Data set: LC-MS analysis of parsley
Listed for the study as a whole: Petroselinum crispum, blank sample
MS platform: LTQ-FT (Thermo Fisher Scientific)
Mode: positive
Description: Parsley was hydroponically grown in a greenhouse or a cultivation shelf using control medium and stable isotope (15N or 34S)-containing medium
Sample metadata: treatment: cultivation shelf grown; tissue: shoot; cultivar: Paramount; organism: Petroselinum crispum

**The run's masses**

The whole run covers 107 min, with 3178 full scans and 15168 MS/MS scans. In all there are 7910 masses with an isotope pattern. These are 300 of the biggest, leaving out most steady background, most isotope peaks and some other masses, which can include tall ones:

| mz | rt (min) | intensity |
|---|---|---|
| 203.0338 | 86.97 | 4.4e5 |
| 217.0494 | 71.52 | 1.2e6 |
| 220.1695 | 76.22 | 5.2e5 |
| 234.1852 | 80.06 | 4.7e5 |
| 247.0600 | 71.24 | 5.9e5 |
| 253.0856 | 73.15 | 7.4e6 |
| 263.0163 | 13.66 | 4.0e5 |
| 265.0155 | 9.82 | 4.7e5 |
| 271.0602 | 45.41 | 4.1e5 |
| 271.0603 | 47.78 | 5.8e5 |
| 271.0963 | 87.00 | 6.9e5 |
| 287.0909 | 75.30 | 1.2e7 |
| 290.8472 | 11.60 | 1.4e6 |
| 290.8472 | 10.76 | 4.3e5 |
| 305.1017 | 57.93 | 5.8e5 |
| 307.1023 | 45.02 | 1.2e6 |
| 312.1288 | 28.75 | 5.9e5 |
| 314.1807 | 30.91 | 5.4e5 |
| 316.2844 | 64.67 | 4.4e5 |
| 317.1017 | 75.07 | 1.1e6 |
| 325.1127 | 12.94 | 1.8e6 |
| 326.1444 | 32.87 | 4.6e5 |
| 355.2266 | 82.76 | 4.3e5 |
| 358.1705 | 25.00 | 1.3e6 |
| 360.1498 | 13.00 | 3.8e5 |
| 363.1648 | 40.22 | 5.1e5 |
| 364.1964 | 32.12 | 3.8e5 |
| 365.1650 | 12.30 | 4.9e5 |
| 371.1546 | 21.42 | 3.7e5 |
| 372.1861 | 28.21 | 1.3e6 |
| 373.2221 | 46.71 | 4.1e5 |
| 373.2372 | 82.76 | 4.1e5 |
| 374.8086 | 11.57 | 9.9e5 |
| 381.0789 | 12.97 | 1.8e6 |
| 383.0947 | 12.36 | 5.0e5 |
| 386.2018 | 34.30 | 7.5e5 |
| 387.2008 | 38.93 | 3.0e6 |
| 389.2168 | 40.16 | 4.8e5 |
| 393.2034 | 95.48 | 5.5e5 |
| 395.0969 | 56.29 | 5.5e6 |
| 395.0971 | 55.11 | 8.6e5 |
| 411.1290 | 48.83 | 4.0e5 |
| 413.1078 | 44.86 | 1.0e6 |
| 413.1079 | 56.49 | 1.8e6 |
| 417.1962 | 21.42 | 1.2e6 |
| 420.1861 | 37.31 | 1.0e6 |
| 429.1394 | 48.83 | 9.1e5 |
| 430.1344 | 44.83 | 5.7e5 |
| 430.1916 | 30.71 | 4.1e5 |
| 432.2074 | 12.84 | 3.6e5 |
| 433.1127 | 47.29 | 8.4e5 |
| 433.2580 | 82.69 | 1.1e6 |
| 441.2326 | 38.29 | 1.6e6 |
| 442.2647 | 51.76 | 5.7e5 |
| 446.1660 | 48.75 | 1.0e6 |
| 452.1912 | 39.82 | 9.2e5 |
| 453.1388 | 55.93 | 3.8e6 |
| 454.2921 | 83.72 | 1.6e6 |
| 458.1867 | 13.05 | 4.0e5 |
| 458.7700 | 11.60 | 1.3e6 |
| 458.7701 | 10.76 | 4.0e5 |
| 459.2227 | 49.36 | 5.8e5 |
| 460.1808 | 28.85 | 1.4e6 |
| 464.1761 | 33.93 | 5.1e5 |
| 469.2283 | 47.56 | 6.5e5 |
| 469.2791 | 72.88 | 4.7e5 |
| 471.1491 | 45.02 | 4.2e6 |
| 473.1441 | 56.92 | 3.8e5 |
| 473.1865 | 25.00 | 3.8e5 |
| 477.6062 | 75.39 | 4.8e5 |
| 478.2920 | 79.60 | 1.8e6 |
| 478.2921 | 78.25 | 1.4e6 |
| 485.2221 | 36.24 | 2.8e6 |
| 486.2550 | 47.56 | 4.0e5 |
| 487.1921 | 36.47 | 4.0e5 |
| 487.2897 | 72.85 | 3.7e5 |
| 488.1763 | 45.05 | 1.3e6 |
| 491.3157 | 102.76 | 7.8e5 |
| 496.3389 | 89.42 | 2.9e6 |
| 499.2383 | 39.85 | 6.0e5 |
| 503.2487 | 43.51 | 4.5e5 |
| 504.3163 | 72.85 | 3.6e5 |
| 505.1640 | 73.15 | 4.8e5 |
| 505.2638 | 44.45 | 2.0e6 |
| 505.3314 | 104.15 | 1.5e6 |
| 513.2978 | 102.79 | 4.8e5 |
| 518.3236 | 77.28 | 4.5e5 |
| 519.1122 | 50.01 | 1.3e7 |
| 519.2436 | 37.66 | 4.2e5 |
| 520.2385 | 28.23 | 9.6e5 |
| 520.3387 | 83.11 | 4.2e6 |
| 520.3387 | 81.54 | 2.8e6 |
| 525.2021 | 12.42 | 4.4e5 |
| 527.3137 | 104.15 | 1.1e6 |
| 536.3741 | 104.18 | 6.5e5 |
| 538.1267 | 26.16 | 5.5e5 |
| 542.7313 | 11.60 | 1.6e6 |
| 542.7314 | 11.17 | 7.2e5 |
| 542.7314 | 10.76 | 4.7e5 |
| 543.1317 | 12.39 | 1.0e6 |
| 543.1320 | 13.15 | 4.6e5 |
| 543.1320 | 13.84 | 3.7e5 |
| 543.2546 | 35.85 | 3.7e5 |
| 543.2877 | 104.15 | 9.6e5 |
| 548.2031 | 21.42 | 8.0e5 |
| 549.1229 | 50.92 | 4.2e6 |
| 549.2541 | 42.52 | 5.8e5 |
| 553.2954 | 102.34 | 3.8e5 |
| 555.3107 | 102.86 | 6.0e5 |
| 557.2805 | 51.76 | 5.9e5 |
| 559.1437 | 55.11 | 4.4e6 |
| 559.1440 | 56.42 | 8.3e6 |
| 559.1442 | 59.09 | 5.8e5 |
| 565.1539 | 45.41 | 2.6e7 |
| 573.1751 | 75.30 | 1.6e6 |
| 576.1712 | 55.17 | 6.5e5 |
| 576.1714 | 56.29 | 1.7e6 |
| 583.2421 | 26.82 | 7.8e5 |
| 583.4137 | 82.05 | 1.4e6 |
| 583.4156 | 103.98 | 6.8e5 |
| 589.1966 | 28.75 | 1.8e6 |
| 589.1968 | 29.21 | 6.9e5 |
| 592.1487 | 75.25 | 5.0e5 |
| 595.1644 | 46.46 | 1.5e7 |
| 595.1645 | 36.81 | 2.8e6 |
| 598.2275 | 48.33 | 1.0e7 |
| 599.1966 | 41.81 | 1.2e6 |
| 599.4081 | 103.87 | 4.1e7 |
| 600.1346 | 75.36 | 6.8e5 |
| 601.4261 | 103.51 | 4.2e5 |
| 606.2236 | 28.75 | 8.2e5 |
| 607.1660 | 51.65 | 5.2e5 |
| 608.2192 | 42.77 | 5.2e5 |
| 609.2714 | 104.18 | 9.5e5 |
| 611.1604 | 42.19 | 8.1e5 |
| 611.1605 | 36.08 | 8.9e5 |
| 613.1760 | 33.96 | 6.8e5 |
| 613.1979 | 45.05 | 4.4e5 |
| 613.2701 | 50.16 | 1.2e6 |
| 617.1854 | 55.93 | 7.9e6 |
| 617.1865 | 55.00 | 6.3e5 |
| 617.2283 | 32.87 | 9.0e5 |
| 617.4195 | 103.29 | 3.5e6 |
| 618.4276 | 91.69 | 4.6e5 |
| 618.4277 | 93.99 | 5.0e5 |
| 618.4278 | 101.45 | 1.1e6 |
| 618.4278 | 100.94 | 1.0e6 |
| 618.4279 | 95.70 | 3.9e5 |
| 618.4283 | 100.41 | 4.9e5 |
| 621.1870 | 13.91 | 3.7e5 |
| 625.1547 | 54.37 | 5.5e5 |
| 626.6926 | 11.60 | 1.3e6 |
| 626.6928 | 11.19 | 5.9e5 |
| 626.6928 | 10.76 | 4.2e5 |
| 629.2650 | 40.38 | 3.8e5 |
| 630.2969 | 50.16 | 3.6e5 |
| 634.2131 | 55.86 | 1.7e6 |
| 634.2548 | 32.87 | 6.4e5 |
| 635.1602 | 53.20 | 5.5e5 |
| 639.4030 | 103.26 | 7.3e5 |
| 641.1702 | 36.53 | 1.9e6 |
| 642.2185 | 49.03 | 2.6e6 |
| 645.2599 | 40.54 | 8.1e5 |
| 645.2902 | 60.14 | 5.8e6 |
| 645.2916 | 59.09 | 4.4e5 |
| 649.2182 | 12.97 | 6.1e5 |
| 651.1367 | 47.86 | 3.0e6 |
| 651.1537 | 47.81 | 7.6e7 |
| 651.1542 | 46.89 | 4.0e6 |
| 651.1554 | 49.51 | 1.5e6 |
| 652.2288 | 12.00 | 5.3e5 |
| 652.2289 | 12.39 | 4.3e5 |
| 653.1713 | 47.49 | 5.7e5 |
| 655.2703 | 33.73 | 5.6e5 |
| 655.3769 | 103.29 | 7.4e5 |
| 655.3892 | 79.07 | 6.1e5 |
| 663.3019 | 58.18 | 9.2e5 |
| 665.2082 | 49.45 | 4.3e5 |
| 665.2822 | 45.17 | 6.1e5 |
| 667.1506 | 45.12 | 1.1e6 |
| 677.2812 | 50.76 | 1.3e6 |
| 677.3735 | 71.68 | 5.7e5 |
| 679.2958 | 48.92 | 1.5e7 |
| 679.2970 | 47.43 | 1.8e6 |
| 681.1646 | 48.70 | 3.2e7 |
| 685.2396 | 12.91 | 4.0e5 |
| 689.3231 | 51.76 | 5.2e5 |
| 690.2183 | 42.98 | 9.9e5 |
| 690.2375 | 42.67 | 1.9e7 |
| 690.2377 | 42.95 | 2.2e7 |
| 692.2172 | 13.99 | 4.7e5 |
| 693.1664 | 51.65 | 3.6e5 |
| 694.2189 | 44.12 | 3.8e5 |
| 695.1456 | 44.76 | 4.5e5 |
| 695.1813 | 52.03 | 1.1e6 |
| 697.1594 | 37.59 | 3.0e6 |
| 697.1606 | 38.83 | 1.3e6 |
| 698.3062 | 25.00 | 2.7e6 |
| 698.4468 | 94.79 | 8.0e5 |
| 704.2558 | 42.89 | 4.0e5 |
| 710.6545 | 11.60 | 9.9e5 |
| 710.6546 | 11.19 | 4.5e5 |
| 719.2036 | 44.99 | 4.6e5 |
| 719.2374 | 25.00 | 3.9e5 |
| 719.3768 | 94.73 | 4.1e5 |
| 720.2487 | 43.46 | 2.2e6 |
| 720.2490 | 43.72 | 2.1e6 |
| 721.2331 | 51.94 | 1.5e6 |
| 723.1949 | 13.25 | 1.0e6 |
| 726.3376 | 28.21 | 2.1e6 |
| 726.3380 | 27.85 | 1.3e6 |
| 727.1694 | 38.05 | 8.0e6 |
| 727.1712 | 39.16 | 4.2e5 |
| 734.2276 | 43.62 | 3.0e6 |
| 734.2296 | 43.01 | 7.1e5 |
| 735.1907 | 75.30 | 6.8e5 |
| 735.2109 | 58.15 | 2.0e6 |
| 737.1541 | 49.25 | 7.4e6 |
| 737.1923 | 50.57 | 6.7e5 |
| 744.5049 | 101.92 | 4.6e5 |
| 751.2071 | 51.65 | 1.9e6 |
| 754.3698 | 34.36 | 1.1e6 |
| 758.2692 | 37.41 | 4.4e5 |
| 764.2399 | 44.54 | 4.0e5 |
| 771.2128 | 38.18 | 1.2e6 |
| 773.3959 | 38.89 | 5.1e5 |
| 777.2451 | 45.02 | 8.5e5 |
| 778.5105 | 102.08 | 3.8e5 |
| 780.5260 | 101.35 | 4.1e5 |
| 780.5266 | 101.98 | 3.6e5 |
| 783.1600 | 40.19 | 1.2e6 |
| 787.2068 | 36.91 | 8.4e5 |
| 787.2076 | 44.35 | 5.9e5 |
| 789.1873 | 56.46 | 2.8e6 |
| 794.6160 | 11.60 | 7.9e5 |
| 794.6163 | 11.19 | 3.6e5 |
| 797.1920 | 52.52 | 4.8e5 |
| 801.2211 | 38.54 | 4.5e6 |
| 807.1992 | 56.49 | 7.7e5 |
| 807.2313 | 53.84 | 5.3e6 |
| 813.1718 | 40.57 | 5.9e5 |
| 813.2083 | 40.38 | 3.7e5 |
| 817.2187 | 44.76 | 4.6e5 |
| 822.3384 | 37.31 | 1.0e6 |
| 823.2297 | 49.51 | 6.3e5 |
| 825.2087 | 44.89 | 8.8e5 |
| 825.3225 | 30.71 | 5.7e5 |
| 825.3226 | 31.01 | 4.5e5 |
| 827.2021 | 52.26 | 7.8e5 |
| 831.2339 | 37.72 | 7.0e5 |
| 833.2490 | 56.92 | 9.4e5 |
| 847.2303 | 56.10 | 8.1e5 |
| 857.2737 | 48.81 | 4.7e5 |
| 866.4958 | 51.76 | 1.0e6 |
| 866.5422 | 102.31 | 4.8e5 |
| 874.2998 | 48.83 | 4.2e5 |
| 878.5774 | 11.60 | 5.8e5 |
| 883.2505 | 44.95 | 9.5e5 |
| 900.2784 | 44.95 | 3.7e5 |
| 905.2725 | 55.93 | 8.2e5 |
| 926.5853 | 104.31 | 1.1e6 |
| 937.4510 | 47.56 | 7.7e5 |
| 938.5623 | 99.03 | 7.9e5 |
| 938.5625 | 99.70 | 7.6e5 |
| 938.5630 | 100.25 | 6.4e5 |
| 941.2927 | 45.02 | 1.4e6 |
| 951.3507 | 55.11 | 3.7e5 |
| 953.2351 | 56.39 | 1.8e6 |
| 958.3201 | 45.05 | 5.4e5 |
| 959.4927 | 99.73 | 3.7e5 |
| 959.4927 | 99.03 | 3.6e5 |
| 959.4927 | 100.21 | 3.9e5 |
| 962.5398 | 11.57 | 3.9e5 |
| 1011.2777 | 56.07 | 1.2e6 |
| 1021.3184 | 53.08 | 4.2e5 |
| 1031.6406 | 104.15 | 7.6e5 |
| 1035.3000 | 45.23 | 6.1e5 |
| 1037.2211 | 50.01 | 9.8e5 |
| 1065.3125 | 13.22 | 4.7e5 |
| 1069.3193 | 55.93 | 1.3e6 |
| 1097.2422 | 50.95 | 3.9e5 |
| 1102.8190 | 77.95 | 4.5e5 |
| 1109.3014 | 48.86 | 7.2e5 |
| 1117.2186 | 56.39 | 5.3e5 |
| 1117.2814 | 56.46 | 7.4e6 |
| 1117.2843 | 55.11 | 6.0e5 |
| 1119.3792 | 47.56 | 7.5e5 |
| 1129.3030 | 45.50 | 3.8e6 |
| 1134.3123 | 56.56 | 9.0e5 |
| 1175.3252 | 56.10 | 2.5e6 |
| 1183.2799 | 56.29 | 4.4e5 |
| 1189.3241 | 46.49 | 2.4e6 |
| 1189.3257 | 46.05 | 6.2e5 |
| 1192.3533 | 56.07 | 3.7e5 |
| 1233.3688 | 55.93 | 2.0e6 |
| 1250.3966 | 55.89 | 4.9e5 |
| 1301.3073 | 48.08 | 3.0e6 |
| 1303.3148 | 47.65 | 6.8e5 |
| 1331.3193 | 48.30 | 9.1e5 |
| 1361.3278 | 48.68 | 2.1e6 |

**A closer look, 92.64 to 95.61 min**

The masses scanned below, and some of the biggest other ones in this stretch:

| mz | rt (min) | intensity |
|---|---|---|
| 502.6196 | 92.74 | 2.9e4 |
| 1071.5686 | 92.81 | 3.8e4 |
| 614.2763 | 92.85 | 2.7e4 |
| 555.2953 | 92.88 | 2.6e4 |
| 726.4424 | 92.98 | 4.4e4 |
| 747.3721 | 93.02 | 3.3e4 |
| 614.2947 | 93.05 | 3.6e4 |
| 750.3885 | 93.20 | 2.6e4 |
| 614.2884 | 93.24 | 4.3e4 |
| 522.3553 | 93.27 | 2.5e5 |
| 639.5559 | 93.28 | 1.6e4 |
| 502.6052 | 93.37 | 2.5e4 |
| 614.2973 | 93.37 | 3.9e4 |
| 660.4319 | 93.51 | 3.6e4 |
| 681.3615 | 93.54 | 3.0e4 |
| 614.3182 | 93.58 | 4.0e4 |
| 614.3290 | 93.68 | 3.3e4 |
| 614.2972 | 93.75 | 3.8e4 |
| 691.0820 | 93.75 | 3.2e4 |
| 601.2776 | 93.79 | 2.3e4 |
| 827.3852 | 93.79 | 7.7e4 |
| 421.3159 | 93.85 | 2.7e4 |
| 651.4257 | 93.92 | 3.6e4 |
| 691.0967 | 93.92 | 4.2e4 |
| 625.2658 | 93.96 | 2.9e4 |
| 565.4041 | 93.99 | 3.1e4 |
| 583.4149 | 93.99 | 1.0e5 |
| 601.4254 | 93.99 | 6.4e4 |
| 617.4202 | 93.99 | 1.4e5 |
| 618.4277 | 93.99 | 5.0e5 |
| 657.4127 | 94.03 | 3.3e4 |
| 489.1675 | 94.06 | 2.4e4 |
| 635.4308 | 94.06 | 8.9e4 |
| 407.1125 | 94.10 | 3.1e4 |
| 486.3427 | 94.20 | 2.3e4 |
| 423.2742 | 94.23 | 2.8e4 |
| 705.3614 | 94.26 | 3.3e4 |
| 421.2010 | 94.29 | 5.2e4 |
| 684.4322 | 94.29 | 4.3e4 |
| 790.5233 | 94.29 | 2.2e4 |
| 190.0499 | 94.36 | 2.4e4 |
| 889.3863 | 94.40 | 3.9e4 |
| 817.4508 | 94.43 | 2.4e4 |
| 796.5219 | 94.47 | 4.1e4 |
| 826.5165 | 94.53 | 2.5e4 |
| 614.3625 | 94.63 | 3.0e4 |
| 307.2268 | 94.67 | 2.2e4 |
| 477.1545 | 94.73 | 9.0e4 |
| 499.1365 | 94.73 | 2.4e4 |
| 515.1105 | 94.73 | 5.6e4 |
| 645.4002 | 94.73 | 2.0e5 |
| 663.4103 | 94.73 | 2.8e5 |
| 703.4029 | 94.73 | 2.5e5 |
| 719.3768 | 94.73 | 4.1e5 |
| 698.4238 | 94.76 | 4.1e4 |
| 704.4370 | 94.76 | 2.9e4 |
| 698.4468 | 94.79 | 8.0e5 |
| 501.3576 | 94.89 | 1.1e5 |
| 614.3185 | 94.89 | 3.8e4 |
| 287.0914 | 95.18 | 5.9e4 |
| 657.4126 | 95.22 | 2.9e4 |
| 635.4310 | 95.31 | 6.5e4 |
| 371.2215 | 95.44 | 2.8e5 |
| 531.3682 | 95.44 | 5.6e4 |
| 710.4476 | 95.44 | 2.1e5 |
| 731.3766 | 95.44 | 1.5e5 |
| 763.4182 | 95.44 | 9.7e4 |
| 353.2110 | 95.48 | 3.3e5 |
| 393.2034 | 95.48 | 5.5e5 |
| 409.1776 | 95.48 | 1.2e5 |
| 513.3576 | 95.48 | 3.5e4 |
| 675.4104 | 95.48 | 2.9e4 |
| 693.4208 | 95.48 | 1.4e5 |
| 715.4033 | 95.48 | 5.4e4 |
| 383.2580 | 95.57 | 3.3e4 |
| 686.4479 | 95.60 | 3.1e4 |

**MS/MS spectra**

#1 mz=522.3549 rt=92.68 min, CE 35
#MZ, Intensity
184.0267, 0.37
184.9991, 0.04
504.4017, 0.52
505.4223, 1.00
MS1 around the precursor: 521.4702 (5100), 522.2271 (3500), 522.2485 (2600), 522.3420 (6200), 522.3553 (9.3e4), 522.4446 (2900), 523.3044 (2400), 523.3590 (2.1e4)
Ion formula probably C26H53NO7P+. A better scan would help confirm this. Some main peaks are unassigned, so the spectrum may be mixed.

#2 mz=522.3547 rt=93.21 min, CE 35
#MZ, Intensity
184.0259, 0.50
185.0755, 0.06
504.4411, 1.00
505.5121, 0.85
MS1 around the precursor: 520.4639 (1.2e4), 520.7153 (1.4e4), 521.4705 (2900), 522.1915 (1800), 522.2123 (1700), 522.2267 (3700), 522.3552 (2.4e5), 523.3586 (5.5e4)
Ion formula probably C26H53NO7P+. A better scan would help confirm this. Some main peaks are unassigned, so the spectrum may be mixed.

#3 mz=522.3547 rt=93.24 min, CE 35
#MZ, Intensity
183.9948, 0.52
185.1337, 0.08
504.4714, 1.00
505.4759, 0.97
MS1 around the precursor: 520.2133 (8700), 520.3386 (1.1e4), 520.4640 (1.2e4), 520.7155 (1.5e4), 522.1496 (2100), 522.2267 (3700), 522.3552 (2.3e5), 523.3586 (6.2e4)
Ion formula probably C26H53NO7P+. A better scan would help confirm this. Some main peaks are unassigned, so the spectrum may be mixed.

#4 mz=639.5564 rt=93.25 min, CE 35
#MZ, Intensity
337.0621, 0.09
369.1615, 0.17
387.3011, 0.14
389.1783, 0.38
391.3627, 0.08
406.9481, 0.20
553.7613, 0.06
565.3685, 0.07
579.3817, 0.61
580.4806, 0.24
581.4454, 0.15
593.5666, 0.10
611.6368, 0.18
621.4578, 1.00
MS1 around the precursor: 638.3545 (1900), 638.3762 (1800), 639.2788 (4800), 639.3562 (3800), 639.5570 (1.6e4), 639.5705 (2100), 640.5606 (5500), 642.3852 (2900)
Ion formula probably C39H75O6+. A better scan would help confirm this. Some main peaks are unassigned, so the spectrum may be mixed.

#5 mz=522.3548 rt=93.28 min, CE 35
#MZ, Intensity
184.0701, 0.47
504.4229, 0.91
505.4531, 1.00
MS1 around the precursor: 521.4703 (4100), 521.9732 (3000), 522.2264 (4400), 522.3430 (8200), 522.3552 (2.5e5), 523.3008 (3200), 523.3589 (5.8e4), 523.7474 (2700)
Ion formula probably C26H53NO7P+. Some main peaks are unassigned, so the spectrum may be mixed.

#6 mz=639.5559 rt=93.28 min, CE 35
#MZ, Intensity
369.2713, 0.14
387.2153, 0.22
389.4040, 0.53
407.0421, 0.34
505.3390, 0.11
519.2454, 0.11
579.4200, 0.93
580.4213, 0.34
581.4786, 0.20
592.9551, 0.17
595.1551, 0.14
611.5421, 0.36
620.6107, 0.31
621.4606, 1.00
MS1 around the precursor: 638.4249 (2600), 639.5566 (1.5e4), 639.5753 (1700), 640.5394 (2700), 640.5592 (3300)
Ion formula probably C39H75O6+. A better scan would help confirm this. Some main peaks are unassigned, so the spectrum may be mixed.

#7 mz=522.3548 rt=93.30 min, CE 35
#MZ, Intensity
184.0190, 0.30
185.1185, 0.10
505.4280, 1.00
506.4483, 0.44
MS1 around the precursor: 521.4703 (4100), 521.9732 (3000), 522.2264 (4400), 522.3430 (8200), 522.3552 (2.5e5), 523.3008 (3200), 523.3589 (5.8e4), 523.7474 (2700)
Ion formula probably C26H53NO7P+. A better scan would help confirm this. Some main peaks are unassigned, so the spectrum may be mixed.

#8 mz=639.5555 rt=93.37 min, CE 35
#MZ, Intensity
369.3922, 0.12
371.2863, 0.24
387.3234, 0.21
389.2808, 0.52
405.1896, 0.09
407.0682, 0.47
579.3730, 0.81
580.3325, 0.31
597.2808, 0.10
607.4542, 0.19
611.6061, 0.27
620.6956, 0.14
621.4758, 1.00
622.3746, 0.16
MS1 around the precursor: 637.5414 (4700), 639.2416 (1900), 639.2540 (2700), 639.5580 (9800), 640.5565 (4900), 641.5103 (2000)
Ion formula probably C39H75O6+. A better scan would help confirm this. Some main peaks are unassigned, so the spectrum may be mixed.

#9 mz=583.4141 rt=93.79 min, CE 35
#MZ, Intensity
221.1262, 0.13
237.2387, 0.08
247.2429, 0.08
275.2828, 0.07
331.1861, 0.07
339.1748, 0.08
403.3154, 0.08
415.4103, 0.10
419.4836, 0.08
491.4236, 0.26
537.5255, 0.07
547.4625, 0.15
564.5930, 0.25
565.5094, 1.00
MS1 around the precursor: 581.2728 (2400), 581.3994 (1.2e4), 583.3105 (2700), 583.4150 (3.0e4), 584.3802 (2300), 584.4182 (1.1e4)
Ion formula probably C40H55O3+. Another ion of the same compound would help confirm this. Some main peaks are unassigned, so the spectrum may be mixed.

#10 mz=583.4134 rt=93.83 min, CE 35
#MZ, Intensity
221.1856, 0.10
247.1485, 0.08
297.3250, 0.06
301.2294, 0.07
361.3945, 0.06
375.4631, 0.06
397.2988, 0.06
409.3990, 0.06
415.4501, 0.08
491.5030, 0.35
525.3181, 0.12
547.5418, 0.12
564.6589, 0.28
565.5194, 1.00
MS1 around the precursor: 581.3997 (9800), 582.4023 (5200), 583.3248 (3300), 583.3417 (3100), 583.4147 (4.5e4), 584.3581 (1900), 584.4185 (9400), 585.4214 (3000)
Ion formula probably C40H55O3+. Another ion of the same compound would help confirm this. Some main peaks are unassigned, so the spectrum may be mixed.

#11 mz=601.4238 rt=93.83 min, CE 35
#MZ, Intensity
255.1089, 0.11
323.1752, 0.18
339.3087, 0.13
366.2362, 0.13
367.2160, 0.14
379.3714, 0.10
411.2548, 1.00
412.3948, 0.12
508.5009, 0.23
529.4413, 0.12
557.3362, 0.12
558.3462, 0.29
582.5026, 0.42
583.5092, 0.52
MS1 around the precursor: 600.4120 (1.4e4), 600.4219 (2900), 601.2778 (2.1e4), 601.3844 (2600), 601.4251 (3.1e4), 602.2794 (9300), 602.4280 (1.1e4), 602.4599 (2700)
Ion formula probably C40H57O4+. A better scan would help confirm this. Some main peaks are unassigned, so the spectrum may be mixed.

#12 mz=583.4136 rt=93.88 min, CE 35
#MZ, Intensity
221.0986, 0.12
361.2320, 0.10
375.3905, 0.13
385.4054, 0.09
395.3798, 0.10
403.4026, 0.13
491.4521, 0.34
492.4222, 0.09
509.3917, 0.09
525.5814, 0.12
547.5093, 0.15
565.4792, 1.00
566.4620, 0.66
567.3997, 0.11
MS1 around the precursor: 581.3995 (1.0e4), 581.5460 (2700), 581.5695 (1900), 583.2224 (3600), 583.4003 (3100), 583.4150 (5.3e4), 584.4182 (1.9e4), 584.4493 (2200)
Ion formula probably C40H55O3+. Another ion of the same compound would help confirm this. Some main peaks are unassigned, so the spectrum may be mixed.

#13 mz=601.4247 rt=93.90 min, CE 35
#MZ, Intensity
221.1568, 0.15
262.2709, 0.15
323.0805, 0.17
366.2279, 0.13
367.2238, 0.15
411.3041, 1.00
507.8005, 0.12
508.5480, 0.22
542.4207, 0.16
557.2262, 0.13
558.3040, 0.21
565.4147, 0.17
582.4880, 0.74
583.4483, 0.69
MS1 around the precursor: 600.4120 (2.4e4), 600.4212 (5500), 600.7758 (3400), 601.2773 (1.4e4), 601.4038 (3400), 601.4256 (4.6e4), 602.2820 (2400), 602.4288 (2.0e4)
Ion formula probably C40H57O4+. A better scan would help confirm this. Some main peaks are unassigned, so the spectrum may be mixed.

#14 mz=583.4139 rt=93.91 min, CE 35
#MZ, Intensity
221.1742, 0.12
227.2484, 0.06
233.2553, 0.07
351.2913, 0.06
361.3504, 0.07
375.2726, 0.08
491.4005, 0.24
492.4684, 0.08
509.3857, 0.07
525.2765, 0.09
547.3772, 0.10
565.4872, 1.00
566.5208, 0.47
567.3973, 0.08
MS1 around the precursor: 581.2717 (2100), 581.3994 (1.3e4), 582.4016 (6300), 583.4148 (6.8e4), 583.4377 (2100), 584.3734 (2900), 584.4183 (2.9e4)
Ion formula probably C40H55O3+. Another ion of the same compound would help confirm this. Some main peaks are unassigned, so the spectrum may be mixed.

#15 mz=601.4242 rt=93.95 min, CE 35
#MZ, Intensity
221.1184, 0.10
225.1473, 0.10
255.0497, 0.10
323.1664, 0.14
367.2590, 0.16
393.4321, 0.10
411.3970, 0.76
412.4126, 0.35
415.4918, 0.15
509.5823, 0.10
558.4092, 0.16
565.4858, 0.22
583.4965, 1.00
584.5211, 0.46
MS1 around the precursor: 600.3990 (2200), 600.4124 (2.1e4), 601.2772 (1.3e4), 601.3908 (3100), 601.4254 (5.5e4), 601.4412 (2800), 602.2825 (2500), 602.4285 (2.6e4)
Ion formula probably C40H57O4+. A better scan would help confirm this. Some main peaks are unassigned, so the spectrum may be mixed.

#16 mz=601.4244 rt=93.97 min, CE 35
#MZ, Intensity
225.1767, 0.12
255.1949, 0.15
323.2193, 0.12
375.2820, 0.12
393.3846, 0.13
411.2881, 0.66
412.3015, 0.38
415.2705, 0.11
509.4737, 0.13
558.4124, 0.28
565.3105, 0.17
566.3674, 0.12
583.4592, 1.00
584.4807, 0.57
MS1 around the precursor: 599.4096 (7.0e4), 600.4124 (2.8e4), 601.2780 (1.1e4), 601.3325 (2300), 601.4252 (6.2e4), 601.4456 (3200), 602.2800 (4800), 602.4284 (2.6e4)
Ion formula probably C40H57O4+. A better scan would help confirm this. Some main peaks are unassigned, so the spectrum may be mixed.

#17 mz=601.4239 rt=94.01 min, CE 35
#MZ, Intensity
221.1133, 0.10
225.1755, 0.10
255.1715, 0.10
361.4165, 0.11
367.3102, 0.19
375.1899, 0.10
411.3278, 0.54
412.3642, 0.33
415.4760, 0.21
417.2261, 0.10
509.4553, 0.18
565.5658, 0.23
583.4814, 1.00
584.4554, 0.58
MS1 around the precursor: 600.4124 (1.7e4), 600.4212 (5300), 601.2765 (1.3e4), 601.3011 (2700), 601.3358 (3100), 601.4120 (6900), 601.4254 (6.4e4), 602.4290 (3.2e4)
Ion formula probably C40H57O4+. A better scan would help confirm this. Some main peaks are unassigned, so the spectrum may be mixed.

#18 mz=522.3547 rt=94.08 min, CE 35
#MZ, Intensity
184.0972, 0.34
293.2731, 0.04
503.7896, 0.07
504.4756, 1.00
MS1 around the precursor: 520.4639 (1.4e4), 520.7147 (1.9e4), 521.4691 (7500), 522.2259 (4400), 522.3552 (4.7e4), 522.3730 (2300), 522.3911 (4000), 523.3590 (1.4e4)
Ion formula probably C26H53NO7P+. A better scan would help confirm this. Some main peaks are unassigned, so the spectrum may be mixed.

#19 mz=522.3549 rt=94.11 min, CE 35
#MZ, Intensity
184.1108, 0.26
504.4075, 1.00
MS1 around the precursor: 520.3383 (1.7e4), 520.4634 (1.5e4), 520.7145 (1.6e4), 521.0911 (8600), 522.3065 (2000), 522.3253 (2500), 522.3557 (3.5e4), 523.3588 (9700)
Ion formula probably C26H53NO7P+. A better scan would help confirm this. Some main peaks are unassigned, so the spectrum may be mixed.

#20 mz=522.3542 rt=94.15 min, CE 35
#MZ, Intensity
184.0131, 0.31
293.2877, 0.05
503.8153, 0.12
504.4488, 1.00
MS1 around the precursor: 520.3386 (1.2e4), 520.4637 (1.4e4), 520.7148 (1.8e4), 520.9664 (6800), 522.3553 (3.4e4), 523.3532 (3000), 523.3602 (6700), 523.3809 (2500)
Ion formula probably C26H53NO7P+. A better scan would help confirm this. Some main peaks are unassigned, so the spectrum may be mixed.

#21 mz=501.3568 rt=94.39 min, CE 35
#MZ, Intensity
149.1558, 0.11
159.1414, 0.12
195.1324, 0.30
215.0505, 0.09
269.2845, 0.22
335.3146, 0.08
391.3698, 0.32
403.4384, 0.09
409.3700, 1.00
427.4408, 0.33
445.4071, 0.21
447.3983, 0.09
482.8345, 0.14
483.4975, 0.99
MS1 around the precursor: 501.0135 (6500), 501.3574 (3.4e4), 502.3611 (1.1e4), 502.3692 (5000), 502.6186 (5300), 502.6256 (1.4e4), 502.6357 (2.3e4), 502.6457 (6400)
Ion formula probably C31H49O5+. Some main peaks are unassigned, so the spectrum may be mixed.

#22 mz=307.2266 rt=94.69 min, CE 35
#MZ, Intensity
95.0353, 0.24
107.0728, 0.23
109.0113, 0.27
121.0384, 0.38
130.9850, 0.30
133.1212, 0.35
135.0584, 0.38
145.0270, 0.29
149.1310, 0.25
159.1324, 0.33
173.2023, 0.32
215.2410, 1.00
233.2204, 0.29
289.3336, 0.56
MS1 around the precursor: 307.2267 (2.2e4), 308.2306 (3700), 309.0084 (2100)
By mass alone: 95.0353 C3H3N4+.

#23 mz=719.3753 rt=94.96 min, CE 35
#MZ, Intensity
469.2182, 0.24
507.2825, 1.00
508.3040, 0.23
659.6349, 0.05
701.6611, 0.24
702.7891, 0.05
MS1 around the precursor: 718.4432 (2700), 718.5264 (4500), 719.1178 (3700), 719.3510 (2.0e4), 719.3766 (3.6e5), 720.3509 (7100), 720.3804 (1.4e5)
Tentative formulas, best first: C37H55N2O12+, score 0.19.

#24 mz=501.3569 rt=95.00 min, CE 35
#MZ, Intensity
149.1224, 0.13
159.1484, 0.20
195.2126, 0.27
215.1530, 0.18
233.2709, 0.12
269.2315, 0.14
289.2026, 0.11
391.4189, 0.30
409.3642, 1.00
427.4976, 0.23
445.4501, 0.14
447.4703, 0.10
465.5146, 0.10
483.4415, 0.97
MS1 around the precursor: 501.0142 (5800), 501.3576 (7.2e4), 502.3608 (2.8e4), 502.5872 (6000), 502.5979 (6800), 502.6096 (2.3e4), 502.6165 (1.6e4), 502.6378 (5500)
Not annotated.

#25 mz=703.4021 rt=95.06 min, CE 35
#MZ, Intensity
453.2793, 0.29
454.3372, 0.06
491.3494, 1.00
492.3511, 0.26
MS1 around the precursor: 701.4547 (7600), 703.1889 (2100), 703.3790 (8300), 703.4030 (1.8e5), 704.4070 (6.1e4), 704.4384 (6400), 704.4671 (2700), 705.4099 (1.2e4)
Tentative formulas, best first: C34H59N2O13+, score 0.12.

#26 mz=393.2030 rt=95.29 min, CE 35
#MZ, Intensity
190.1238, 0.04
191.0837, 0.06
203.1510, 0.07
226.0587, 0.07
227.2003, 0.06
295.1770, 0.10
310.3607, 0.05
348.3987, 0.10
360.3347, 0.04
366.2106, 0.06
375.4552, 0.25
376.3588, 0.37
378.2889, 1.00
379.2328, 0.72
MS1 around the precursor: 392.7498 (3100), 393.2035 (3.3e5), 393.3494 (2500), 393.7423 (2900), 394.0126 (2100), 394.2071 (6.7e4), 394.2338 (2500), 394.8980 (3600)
Ion formula probably C23H30NaO4+. Another ion of the same compound would help confirm this. Some main peaks are unassigned, so the spectrum may be mixed.

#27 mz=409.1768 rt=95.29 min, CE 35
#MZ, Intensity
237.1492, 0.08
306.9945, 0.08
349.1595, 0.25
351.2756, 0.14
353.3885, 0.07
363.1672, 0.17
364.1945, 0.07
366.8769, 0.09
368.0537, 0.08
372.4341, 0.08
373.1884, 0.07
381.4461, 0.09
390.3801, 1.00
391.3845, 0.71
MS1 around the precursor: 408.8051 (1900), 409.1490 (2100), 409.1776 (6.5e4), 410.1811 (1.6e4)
Elutes with scan 26, and together they fit one molecule, C23H30O4, as [M+Na]+ there and [M+K]+ here. That would make the ion C23H30KO4+.

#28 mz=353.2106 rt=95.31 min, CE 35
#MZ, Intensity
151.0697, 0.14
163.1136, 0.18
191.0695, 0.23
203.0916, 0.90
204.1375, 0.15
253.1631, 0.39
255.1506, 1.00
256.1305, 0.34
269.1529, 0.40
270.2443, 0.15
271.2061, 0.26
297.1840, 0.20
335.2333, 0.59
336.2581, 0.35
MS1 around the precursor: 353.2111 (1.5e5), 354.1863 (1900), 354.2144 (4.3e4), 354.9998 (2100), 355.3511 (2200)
Ion formula probably C23H29O3+. Another ion of the same compound would help confirm this. Some main peaks are unassigned, so the spectrum may be mixed.

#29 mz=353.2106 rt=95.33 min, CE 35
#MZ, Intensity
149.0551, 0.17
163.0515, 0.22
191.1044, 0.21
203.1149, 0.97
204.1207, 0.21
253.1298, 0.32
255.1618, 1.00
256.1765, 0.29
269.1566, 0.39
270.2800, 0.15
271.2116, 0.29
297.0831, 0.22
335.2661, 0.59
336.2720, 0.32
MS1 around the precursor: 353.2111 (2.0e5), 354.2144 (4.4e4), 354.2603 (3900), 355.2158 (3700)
Ion formula probably C23H29O3+. Another ion of the same compound would help confirm this. Some main peaks are unassigned, so the spectrum may be mixed.

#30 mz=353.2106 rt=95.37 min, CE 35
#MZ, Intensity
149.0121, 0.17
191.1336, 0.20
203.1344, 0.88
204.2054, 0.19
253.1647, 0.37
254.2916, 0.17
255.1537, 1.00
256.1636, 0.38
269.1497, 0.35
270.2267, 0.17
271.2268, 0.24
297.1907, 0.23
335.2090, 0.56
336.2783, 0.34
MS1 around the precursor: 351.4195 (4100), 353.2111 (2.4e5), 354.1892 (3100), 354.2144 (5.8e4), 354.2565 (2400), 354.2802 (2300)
Ion formula probably C23H29O3+. Another ion of the same compound would help confirm this. Some main peaks are unassigned, so the spectrum may be mixed.

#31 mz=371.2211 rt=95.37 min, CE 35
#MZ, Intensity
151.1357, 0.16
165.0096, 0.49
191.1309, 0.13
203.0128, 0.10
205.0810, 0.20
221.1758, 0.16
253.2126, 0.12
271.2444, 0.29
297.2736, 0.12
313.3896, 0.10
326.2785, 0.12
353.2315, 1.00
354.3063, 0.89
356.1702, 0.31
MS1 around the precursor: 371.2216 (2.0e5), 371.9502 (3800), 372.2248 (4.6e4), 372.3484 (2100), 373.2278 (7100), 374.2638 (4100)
Comes out with scan 26, and the two masses fit one molecule, C23H30O4, as [M+Na]+ there and [M+H]+ here. That would make the ion C23H31O4+.

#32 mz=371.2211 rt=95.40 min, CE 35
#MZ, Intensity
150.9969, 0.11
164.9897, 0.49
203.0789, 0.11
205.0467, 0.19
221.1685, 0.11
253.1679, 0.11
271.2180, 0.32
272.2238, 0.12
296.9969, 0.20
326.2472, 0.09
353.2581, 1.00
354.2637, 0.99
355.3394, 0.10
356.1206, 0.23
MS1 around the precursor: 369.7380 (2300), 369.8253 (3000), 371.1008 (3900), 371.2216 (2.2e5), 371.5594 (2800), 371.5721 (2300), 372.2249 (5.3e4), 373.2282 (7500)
Appears at about the same time as scan 26, and the two masses fit one molecule, C23H30O4, as [M+Na]+ there and [M+H]+ here. So this ion is probably C23H31O4+.

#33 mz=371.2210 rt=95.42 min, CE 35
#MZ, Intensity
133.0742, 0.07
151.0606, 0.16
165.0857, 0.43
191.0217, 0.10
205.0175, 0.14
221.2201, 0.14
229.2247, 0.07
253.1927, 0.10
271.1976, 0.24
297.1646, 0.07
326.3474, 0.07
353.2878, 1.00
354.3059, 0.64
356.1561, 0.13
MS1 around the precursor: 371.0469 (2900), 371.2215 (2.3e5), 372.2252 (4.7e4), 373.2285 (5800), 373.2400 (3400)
Appears at about the same time as scan 26, and together they fit one molecule, C23H30O4, as [M+Na]+ there and [M+H]+ here. The ion is then C23H31O4+.

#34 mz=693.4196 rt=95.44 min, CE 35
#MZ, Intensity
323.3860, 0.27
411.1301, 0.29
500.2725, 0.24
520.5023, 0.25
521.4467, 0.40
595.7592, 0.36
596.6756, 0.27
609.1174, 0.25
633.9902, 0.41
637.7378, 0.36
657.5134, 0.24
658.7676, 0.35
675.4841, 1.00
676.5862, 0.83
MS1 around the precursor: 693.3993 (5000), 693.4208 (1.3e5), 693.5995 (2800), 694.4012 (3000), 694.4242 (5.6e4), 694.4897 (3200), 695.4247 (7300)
Ion formula probably C38H61O11+. Some main peaks are unassigned, so the spectrum may be mixed.

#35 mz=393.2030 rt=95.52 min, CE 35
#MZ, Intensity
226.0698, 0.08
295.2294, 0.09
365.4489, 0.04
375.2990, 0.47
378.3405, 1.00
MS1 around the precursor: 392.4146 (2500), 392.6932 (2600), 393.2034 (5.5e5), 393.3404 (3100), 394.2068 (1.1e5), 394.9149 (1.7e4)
Ion formula probably C23H30NaO4+. Another ion of the same compound would help confirm this. Some main peaks are unassigned, so the spectrum may be mixed.

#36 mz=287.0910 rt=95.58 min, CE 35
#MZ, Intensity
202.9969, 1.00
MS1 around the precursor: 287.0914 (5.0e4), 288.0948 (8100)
Ion formula probably C16H15O5+. Estimated probability 0.77. Class: Coumarins and derivatives. A better scan would help confirm this.
Chance of each structure for C16H14O5 [M+H]+:
  Oxypeucedanin, CC1(C)OC1COc1c2ccoc2cc2oc(=O)ccc12 0.21
  other 0.79

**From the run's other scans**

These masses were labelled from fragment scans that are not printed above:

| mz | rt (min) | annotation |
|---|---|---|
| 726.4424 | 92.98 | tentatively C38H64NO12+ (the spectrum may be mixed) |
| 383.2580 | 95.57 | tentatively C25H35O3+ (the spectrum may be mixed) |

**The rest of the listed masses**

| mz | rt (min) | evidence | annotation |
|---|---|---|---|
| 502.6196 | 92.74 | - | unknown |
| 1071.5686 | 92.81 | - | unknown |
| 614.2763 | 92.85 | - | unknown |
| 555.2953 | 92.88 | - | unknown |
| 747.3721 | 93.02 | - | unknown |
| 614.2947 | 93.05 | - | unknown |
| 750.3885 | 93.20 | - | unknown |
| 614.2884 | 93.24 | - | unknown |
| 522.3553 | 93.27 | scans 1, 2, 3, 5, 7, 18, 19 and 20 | tentatively C26H53NO7P+ (the spectrum may be mixed) |
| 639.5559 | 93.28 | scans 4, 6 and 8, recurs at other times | tentatively C39H75O6+ (the spectrum may be mixed) (perhaps background, or a peak's tail) |
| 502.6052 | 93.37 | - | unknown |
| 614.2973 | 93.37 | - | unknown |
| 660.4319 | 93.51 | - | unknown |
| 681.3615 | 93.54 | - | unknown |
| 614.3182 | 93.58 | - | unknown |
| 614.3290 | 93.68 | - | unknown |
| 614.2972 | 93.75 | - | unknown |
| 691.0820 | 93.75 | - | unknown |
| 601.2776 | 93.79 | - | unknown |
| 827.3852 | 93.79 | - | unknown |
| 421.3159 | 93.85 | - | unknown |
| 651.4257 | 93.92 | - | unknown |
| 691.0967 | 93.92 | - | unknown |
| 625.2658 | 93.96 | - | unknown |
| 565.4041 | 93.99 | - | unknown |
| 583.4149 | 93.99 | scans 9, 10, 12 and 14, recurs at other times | tentatively C40H55O3+ (the spectrum may be mixed) (perhaps background, or a peak's tail) |
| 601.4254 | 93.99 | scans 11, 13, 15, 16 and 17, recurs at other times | tentatively C40H57O4+ (the spectrum may be mixed) (perhaps background, or a peak's tail) |
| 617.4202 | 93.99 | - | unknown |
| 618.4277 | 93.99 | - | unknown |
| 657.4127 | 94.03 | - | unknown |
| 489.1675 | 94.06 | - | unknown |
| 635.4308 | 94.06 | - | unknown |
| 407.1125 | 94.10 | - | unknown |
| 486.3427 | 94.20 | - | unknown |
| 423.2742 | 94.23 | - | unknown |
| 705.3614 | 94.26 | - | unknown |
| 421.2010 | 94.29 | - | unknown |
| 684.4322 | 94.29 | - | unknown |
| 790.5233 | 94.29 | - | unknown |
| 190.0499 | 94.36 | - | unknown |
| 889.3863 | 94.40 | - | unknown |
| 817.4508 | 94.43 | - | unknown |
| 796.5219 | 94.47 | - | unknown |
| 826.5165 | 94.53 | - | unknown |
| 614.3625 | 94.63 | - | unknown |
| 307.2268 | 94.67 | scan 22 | unknown |
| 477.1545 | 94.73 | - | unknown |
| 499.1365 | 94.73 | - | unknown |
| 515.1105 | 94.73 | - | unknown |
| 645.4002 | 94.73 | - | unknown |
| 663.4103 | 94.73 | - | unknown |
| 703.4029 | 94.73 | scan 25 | unknown |
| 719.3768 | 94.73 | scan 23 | unknown |
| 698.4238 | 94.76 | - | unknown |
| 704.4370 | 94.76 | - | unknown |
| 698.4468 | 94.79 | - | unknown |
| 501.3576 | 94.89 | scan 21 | tentatively C31H49O5+ (the spectrum may be mixed) |
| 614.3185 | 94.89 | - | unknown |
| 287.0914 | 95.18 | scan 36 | tentatively C16H15O5+ |
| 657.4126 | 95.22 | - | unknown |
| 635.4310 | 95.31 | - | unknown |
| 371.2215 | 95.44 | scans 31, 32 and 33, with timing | probably [M+H]+ of the molecule that gives 393.2034 (tentatively C23H30O4) |
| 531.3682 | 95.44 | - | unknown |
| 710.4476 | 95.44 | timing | probably [M+NH4]+ of the molecule that gives 693.4208 (tentatively C38H60O11) |
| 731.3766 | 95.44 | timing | probably [M+K]+ of the molecule that gives 693.4208 (tentatively C38H60O11) |
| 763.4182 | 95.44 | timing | probably [2M+Na]+ of the molecule that gives 393.2034 (tentatively C23H30O4) |
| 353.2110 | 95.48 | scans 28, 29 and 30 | tentatively C23H29O3+ (the spectrum may be mixed) |
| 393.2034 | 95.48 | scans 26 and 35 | tentatively C23H30NaO4+ (the spectrum may be mixed), which with 371.2215, 409.1776 and 763.4182 fits [M+Na]+ of C23H30O4 |
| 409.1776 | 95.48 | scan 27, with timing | probably [M+K]+ of the molecule that gives 393.2034 (tentatively C23H30O4) |
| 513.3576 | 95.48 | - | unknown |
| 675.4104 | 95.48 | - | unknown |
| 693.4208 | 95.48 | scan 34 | tentatively C38H61O11+ (the spectrum may be mixed), which with 715.4033, 710.4476 and 731.3766 fits [M+H]+ of C38H60O11 |
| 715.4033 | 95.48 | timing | probably [M+Na]+ of the molecule that gives 693.4208 (tentatively C38H60O11) |
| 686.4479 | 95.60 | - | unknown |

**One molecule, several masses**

- At 95.48 min, 4 masses probably come from one molecule, C23H30O4: 393.2034 [M+Na]+, 371.2215 [M+H]+, 409.1776 [M+K]+ and 763.4182 [2M+Na]+.
- At 95.48 min, 4 masses probably come from one molecule, C38H60O11: 693.4208 [M+H]+, 715.4033 [M+Na]+, 710.4476 [M+NH4]+ and 731.3766 [M+K]+.